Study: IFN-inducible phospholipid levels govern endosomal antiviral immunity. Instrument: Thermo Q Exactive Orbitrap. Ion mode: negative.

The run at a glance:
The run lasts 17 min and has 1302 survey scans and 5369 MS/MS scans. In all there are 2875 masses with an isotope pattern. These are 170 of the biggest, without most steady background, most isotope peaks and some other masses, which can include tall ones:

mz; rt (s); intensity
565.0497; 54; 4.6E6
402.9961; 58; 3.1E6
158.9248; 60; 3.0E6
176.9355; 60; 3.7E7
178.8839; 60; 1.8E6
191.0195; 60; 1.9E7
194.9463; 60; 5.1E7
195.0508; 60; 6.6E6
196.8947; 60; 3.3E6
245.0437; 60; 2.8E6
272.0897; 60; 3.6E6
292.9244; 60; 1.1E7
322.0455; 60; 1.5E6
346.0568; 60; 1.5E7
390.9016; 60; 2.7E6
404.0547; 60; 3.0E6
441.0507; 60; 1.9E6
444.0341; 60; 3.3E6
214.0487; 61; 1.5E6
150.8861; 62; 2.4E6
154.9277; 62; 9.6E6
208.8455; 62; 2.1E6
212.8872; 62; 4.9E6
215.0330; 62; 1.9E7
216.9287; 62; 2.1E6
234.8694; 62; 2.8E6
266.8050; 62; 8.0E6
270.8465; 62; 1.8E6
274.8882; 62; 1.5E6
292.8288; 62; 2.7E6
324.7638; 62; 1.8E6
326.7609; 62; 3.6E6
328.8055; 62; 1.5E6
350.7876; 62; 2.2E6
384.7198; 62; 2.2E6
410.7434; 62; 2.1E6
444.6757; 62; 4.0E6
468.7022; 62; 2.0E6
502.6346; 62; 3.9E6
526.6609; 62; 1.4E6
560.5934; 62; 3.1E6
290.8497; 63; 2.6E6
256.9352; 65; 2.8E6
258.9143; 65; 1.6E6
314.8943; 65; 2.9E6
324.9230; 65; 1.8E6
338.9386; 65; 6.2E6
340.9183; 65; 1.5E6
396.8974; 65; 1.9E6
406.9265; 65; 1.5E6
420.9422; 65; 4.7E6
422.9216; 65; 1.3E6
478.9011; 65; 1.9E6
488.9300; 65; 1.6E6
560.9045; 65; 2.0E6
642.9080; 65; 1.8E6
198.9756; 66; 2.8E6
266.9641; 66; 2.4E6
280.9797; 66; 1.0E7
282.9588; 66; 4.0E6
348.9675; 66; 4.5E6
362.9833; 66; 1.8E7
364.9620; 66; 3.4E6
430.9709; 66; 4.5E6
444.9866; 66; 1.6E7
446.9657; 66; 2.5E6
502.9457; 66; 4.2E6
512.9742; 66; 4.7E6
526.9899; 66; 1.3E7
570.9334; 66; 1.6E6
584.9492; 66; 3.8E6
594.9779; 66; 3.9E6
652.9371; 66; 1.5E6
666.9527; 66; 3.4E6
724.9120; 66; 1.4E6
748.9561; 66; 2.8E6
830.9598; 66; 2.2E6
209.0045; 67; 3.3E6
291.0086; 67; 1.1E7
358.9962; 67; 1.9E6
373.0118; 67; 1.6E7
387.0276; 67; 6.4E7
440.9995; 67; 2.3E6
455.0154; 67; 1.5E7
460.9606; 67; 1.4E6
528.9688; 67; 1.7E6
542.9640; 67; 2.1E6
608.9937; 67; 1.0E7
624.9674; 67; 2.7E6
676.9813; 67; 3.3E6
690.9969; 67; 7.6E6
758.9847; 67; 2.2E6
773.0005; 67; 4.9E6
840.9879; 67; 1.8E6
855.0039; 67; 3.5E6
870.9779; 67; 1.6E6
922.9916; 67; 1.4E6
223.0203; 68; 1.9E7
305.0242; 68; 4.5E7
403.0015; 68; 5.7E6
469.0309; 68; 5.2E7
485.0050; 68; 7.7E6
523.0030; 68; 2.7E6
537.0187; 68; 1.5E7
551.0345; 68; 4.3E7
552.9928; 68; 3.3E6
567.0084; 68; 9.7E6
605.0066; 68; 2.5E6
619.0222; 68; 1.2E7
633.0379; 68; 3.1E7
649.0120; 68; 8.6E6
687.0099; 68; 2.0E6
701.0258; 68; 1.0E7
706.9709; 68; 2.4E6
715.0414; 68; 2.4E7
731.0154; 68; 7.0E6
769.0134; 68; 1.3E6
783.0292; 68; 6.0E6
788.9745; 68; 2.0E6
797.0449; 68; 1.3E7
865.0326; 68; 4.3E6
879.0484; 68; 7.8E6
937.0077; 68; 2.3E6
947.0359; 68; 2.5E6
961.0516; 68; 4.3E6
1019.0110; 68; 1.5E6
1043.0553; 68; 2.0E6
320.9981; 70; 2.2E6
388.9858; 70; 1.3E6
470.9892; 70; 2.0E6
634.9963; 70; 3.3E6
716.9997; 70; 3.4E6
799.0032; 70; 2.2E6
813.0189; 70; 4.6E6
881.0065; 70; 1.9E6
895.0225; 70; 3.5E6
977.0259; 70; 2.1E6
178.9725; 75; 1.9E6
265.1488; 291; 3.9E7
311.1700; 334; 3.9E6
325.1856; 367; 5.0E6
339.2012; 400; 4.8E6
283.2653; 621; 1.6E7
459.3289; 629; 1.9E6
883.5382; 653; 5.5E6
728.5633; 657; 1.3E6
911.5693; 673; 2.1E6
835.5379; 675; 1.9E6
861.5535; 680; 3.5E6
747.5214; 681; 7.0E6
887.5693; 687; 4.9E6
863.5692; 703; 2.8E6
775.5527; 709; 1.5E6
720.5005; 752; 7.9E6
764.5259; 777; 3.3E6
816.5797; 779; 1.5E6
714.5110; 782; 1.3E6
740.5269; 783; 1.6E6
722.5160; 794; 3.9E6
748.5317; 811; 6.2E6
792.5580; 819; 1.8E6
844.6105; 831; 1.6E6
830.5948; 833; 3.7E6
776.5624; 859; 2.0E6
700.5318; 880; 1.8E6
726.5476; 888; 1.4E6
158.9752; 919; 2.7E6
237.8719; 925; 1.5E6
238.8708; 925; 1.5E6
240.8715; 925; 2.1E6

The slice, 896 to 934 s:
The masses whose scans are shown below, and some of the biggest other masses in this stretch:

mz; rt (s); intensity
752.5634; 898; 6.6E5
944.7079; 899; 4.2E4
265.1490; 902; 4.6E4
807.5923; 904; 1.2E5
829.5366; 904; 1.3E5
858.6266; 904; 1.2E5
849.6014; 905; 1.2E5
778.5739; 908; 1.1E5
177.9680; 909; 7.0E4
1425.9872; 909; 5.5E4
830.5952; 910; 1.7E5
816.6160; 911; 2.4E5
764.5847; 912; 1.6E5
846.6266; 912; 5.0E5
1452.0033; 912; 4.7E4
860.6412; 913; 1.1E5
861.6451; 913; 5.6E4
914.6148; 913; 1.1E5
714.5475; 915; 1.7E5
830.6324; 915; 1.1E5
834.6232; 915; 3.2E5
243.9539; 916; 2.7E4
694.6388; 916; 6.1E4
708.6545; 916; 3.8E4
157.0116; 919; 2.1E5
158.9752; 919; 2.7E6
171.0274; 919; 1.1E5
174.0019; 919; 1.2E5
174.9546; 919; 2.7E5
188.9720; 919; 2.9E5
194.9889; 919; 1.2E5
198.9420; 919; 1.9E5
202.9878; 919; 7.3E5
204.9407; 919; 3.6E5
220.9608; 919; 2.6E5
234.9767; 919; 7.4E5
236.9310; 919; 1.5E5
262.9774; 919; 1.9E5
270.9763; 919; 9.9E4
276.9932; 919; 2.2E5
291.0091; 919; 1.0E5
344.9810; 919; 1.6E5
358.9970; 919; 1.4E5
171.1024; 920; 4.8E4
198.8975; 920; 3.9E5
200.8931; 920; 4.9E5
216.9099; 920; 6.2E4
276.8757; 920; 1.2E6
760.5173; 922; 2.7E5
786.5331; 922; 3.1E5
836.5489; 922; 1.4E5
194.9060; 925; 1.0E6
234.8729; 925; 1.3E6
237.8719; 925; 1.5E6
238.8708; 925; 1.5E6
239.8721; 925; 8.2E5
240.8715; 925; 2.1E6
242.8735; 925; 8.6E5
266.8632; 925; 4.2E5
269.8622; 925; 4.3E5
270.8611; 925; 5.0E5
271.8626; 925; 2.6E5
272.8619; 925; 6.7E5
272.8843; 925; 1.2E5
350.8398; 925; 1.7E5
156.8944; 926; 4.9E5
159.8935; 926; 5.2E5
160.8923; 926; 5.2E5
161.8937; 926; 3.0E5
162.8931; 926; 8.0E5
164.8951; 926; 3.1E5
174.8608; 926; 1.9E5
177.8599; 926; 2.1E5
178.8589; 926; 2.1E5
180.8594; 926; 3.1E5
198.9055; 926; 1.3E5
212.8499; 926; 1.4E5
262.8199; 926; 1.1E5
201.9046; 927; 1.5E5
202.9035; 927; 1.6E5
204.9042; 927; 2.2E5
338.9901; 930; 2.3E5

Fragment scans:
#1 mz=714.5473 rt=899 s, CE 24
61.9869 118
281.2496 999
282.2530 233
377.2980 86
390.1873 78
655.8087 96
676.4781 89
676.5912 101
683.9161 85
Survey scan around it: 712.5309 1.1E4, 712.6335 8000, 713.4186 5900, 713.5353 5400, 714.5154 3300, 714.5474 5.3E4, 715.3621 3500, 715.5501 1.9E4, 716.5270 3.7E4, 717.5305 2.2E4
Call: The ion is C40H77NO7P-. Estimated probability 0.91. Class: Glycerophospholipids.
Peaks:
281.2496 C18H33O2-

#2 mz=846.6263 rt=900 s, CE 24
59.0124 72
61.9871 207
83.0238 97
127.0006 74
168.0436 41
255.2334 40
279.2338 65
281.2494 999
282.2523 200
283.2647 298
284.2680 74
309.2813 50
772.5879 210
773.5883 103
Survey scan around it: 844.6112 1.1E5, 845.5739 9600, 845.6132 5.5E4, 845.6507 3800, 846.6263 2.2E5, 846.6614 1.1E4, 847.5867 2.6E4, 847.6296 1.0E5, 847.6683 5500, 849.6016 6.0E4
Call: Level 3: PC 18:0_18:1 | C44H86NO8P | [M+CH3COO]-. Double-bond positions are not determined.
Peaks:
772.5879 C43H83NO8P-
309.2813 C20H37O2-
283.2647 C18H35O2-
281.2494 C18H33O2-
279.2338 C18H31O2-
168.0436 C4H11NO4P-

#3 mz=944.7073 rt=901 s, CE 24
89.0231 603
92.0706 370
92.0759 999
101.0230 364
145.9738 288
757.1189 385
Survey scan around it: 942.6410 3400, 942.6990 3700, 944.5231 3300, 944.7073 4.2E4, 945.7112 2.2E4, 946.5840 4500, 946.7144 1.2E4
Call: Ion formula probably C52H98NO13-. This scan alone may not settle the call.

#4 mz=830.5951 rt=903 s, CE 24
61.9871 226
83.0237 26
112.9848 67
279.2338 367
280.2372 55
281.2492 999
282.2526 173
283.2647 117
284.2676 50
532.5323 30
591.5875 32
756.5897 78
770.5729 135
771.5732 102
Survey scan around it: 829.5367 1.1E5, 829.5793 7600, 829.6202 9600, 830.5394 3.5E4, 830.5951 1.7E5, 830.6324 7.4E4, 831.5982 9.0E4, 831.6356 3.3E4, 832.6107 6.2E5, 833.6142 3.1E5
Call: phosphatidylcholine; PC 18:1_18:1; C44H84NO8P; [M+HCOO]-.
Peaks:
770.5729 C43H81NO8P-
283.2647 C18H35O2-
281.2492 C18H33O2-
279.2338 C18H31O2-

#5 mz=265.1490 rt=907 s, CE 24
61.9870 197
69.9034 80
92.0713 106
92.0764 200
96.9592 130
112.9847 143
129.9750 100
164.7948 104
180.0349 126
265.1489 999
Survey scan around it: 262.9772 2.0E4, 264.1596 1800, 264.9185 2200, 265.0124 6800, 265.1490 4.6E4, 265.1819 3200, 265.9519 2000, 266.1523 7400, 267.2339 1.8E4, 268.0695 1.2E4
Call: Ion formula probably C12H25O4S-. The call may need more than this one scan.

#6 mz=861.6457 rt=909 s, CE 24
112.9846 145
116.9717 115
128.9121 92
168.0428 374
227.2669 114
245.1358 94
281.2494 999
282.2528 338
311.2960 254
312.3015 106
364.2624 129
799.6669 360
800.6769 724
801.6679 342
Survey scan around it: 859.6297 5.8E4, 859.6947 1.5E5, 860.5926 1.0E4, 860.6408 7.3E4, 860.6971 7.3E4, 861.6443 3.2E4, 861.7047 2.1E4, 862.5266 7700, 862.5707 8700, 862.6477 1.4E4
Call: The ion is C47H91NO10P-. The selected precursor is its M+1 isotope peak.

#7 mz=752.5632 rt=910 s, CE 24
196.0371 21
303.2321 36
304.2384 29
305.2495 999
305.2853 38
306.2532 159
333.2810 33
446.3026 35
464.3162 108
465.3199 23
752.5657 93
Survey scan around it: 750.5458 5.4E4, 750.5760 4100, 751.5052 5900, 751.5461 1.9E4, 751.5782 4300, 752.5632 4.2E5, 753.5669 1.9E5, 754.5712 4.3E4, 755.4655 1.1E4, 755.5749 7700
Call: Likely formula C43H80NO7P ([M-H]-, ion C43H79NO7P-). Estimated probability 0.98. Class: Glycerophospholipids.
Peaks:
752.5657 precursor
464.3162 C23H47NO6P-
305.2495 C20H33O2-

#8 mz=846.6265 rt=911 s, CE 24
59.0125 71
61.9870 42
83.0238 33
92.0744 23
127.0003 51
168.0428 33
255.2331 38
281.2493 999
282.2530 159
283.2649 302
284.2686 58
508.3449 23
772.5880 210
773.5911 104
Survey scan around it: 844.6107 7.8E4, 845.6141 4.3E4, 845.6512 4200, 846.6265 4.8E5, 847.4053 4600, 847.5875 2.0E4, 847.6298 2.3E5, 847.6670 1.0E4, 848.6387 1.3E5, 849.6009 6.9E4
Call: Lipid: PC 18:0_18:1 (C44H86NO8P, [M+CH3COO]-).
Peaks:
772.5880 C43H83NO8P-
283.2649 C18H35O2-
281.2493 C18H33O2-

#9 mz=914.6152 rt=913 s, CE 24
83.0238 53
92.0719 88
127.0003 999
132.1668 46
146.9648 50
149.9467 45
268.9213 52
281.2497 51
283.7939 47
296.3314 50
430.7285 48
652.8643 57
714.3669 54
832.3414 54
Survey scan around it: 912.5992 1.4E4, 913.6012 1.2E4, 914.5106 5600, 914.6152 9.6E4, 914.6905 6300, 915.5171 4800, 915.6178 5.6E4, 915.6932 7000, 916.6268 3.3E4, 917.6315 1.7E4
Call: Ion formula probably C47H90NNaO12P-. This ion alone may not settle the call.

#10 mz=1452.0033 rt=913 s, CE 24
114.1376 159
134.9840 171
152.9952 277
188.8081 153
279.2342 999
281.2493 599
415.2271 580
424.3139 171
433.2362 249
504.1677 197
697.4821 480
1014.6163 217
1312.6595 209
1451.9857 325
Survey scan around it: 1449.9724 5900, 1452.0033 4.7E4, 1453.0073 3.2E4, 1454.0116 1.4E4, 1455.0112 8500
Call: Ion formula probably C81H145O17P2-. Estimated probability 0.66.
Peaks:
1451.9857 precursor
433.2362 C21H38O7P-
424.3139 C32H40-•
415.2271 C21H36O6P-
281.2493 C18H33O2-
279.2342 C18H31O2-
152.9952 C3H6O5P-

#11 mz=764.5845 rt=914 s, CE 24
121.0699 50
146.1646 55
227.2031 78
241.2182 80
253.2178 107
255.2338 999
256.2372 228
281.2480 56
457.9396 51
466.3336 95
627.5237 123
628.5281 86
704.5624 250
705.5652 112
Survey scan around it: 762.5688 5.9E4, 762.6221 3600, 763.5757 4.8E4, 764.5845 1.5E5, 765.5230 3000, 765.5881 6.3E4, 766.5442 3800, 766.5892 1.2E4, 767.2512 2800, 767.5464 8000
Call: Likely formula C40H82NO7P ([M+HCOO]-, ion C41H83NO9P-). Estimated probability 0.92. Class: Glycerophospholipids.
Peaks:
704.5624 C39H79NO7P-
255.2338 C16H31O2-
253.2178 C16H29O2-
241.2182 C15H29O2-
227.2031 C14H27O2-

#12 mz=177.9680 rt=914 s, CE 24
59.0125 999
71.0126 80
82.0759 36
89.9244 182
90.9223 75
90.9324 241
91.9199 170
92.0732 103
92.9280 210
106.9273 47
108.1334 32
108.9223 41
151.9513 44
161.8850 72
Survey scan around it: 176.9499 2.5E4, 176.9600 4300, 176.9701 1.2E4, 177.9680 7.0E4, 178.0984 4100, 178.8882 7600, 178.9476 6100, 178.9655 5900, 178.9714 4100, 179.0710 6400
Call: Reads as inorganic or metal-containing ion. Estimated probability 0.80.

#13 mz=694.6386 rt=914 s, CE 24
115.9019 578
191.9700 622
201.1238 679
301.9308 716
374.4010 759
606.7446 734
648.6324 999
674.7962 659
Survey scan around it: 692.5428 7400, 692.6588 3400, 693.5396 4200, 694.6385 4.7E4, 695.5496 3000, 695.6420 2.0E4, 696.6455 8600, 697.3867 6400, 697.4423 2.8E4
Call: The ion is C43H84NO5-. Some main peaks are unassigned, so the spectrum may be mixed.

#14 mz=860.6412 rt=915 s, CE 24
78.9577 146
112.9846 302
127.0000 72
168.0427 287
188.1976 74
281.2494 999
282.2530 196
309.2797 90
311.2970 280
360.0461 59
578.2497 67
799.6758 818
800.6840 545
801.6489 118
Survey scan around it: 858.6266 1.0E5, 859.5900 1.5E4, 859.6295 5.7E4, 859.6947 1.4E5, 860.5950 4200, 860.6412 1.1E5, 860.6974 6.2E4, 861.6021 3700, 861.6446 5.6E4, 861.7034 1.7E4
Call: Likely formula C46H90NO8P ([M+HCOO]-, ion C47H91NO10P-). Some main peaks are unassigned, so the spectrum may be mixed.

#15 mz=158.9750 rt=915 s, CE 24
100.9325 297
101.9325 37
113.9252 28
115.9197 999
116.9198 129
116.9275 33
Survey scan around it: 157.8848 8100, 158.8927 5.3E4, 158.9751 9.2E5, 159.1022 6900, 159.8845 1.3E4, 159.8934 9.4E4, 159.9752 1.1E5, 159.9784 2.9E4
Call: Reads as inorganic or metal-containing ion. Estimated probability 0.80.

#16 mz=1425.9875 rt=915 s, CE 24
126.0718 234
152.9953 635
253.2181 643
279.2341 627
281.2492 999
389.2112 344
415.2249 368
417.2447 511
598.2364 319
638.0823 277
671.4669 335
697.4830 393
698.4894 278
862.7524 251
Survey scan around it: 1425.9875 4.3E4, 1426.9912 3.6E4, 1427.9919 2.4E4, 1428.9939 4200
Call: Ion formula probably C79H143O17P2-. Estimated probability 0.69. Class: Glycerophospholipids.
Peaks:
417.2447 C28H33O3-
389.2112 C19H34O6P-
281.2492 C18H33O2-
279.2341 C18H31O2-
253.2181 C16H29O2-
152.9953 C3H6O5P-

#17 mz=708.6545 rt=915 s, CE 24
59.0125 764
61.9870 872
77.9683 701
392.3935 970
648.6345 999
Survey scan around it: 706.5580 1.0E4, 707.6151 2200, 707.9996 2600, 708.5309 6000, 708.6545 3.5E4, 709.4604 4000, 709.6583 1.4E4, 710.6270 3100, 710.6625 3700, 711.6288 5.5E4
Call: The ion is C44H86NO5-.

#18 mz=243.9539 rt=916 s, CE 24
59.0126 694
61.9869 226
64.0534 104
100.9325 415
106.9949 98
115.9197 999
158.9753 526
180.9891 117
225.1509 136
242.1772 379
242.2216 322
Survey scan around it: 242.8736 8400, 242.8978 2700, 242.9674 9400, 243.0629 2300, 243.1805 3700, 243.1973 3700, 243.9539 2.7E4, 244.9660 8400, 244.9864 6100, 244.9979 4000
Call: Reads as inorganic or metal-containing ion. Estimated probability 0.80.

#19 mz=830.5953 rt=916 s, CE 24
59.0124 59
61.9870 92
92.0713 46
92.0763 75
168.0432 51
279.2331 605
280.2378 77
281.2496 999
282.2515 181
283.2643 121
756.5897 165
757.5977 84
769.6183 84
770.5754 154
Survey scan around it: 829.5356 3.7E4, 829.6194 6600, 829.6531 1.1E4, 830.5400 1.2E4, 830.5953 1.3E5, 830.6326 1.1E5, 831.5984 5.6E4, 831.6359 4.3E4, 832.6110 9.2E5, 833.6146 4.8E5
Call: phosphatidylcholine; PC 18:1_18:1; C44H84NO8P; [M+HCOO]-.
Peaks:
283.2643 C18H35O2-
281.2496 C18H33O2-
279.2331 C18H31O2-
168.0432 C4H11NO4P-
92.0713 C3H10NO2-

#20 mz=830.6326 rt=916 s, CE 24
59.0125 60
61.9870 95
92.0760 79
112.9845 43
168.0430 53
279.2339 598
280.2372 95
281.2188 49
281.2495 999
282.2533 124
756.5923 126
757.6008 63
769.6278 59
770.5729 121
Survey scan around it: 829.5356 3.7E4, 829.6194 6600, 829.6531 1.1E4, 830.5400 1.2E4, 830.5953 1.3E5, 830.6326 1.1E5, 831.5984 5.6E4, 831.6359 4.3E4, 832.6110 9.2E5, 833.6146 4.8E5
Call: A weak lead: PC O-36:2, C44H86NO7P, [M+CH3COO]-. Estimated probability 0.53. The spectrum may be mixed.
Peaks:
770.5729 C43H81NO8P-
756.5923 C43H83NO7P-
281.2495 C18H33O2-
279.2339 C18H31O2-
168.0430 C4H11NO4P-

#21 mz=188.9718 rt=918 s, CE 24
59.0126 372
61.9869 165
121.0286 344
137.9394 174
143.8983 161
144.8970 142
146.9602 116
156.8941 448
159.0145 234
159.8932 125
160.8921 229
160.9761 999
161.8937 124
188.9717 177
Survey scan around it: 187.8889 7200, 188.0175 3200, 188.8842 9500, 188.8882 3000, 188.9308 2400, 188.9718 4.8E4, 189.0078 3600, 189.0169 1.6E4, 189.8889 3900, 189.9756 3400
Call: Precursor loses CO to 160.9761, C2H2O to 146.9602. Formula: undetermined. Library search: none.

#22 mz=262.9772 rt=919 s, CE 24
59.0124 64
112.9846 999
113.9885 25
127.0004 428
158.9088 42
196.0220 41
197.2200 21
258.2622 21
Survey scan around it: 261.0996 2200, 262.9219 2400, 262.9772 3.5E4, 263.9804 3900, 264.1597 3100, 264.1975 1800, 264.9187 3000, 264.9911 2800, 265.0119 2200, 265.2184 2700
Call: Reads as inorganic or metal-containing ion. Estimated probability 0.80.

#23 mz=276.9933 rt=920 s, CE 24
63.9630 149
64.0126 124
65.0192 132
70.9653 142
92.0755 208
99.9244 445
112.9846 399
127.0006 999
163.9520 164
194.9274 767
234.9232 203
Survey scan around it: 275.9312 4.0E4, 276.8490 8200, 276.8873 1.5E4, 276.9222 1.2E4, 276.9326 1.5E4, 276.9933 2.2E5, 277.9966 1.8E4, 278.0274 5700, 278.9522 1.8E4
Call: Reads as inorganic or metal-containing ion. Estimated probability 0.65.

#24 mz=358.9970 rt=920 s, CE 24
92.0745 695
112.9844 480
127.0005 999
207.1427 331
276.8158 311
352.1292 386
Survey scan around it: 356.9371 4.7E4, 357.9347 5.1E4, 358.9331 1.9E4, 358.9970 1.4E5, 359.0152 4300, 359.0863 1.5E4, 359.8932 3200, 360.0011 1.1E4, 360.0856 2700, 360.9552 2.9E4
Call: Probably not a sample metabolite as such: salt cluster ion, C8H9O8F3Na3-. This scan alone may not settle the call. Estimated probability 0.94.

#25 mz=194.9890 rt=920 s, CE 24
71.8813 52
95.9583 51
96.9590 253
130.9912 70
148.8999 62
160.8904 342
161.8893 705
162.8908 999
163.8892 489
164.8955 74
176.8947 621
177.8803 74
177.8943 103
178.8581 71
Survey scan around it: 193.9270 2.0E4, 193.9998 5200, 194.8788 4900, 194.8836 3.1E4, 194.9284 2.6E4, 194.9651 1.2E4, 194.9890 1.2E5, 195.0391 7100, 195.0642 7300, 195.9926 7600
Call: Reads as inorganic or metal-containing ion. Estimated probability 0.80.

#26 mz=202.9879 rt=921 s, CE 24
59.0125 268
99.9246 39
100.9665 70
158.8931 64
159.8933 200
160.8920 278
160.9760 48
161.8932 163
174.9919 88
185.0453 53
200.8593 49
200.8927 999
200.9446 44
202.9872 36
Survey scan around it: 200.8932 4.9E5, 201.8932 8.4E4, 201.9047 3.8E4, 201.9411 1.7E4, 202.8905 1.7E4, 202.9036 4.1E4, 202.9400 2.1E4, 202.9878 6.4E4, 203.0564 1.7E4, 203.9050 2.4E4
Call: Reads as inorganic or metal-containing ion. Estimated probability 0.80. The spectrum may be mixed.

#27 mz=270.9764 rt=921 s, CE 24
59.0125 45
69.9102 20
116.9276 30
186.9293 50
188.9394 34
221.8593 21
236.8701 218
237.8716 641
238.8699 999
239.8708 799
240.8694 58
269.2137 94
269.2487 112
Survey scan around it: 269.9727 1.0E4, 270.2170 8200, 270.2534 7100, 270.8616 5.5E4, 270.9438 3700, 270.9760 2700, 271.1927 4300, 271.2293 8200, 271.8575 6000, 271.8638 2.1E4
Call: Reads as inorganic or metal-containing ion. Estimated probability 0.80. The spectrum may be mixed.

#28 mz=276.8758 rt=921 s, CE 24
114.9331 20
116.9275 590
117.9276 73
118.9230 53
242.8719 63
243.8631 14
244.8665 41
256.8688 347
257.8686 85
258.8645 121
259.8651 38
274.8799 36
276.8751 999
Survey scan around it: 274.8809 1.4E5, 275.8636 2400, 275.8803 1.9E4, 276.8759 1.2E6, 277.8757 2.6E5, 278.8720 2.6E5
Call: Reads as inorganic or metal-containing ion. Estimated probability 0.80.

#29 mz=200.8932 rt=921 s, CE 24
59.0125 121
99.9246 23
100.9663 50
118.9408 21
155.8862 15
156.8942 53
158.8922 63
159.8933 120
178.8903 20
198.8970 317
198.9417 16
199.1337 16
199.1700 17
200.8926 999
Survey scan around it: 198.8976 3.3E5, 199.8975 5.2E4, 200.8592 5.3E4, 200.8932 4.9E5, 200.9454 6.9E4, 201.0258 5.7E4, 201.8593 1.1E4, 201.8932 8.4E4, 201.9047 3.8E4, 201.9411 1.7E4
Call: Reads as inorganic or metal-containing ion. Estimated probability 0.80.

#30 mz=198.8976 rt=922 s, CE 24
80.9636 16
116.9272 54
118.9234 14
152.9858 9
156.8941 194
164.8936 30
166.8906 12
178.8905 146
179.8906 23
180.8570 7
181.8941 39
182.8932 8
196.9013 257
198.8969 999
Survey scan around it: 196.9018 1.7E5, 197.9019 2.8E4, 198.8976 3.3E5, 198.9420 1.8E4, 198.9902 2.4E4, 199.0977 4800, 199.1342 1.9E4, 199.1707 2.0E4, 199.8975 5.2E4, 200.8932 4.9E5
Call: Reads as inorganic or metal-containing ion. Estimated probability 0.80.

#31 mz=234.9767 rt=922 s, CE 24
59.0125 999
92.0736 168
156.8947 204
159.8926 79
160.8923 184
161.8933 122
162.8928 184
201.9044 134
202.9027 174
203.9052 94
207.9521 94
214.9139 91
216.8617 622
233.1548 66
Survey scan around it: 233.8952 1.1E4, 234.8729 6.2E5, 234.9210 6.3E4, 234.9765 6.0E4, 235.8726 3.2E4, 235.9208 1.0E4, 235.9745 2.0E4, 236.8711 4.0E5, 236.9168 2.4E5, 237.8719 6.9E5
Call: Reads as inorganic or metal-containing ion. Estimated probability 0.65. The spectrum may be mixed.

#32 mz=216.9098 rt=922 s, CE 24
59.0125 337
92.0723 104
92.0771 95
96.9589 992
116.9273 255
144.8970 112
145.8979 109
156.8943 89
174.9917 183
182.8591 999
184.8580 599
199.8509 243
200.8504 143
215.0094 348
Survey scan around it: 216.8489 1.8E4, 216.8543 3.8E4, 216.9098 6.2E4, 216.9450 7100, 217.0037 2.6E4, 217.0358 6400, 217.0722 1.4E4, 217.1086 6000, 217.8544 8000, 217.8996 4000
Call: Reads as inorganic or metal-containing ion. Estimated probability 0.80. The spectrum may be mixed.

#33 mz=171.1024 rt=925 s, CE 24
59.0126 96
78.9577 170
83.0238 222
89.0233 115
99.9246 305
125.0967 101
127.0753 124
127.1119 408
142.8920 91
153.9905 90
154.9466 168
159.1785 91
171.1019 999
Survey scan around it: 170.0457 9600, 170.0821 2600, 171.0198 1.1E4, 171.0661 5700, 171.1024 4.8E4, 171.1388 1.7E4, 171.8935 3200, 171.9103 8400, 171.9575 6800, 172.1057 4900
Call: Precursor loses CO2 to 127.1119, CH2O2 to 125.0967. Formula: undetermined. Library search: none.

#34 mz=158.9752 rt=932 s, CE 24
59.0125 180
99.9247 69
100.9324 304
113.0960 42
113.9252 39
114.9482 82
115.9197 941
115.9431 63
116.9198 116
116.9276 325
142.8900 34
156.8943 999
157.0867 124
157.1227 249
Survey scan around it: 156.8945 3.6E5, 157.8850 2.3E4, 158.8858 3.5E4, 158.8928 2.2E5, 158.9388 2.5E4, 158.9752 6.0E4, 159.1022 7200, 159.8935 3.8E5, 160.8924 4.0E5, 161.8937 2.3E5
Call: Reads as inorganic or metal-containing ion. Estimated probability 0.80. The spectrum may be mixed.

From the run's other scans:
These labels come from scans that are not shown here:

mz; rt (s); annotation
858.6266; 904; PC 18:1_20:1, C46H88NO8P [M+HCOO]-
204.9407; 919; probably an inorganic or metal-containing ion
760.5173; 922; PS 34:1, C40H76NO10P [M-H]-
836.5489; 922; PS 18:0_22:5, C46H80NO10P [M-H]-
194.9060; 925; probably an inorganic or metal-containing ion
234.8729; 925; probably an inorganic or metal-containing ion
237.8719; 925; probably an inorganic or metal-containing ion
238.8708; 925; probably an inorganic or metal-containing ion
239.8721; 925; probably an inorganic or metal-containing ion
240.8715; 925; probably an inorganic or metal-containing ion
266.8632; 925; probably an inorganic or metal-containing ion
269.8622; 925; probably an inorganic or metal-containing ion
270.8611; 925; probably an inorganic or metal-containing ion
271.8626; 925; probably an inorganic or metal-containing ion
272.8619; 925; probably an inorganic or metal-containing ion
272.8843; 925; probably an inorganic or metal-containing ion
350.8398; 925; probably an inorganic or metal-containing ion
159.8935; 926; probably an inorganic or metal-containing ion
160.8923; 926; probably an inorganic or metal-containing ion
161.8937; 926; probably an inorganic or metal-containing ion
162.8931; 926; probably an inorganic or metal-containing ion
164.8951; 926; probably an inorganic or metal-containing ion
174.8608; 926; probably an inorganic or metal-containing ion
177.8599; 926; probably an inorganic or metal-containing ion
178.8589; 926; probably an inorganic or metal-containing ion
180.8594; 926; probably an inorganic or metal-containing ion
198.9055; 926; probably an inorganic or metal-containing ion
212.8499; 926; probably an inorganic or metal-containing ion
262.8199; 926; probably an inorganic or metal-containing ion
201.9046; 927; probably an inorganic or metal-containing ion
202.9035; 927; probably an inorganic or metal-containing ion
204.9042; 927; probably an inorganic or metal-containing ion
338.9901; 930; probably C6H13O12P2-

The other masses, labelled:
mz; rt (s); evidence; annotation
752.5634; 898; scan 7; probably C43H80NO7P [M-H]-
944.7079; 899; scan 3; tentatively C52H98NO13-
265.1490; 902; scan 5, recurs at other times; tentatively C12H25O4S- (perhaps background, or a peak's tail)
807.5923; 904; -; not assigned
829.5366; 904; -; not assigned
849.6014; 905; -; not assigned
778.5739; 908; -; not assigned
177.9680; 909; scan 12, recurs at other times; probably an inorganic or metal-containing ion (perhaps background, or a peak's tail)
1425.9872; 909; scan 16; tentatively C79H143O17P2-
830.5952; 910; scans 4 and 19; PC 18:1_18:1, C44H84NO8P [M+HCOO]-
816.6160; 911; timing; probably [M+HCOO]- of the molecule that gives 830.6324 (tentatively PC O-36:2)
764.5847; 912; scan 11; probably C40H82NO7P [M+HCOO]-
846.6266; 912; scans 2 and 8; PC 18:0_18:1, C44H86NO8P [M+CH3COO]-
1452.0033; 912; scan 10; tentatively C81H145O17P2-
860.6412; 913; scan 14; probably C46H90NO8P [M+HCOO]- (the spectrum may be mixed)
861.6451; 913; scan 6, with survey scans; probably an isotope peak of 860.6412
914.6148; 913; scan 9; tentatively C47H90NNaO12P-
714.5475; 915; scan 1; C40H77NO7P-
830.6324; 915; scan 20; tentatively PC O-36:2, C44H86NO7P [M+CH3COO]- (the spectrum may be mixed)
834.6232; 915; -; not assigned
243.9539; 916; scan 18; probably an inorganic or metal-containing ion
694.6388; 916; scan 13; probably C43H84NO5- (the spectrum may be mixed)
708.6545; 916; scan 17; probably C44H86NO5-
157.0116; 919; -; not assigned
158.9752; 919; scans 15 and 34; probably an inorganic or metal-containing ion
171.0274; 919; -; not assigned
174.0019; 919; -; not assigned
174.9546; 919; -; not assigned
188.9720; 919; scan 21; not assigned
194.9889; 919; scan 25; probably an inorganic or metal-containing ion
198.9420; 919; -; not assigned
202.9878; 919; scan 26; probably an inorganic or metal-containing ion
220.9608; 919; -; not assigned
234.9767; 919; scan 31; probably an inorganic or metal-containing ion
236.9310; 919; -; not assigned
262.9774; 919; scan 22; probably an inorganic or metal-containing ion
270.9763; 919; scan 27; probably an inorganic or metal-containing ion
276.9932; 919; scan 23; probably an inorganic or metal-containing ion
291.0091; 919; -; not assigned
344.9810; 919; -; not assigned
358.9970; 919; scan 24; probably a salt cluster ion
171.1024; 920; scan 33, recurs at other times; not assigned (perhaps background, or a peak's tail)
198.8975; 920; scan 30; probably an inorganic or metal-containing ion
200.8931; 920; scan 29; probably an inorganic or metal-containing ion
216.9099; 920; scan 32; probably an inorganic or metal-containing ion
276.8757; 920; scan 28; probably an inorganic or metal-containing ion
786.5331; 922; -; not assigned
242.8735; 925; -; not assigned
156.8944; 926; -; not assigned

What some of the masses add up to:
- At 915 s, 2 masses probably come from one molecule, tentatively PC O-36:2 (C44H86NO7P): 830.6324 [M+CH3COO]- and 816.6160 [M+HCOO]-.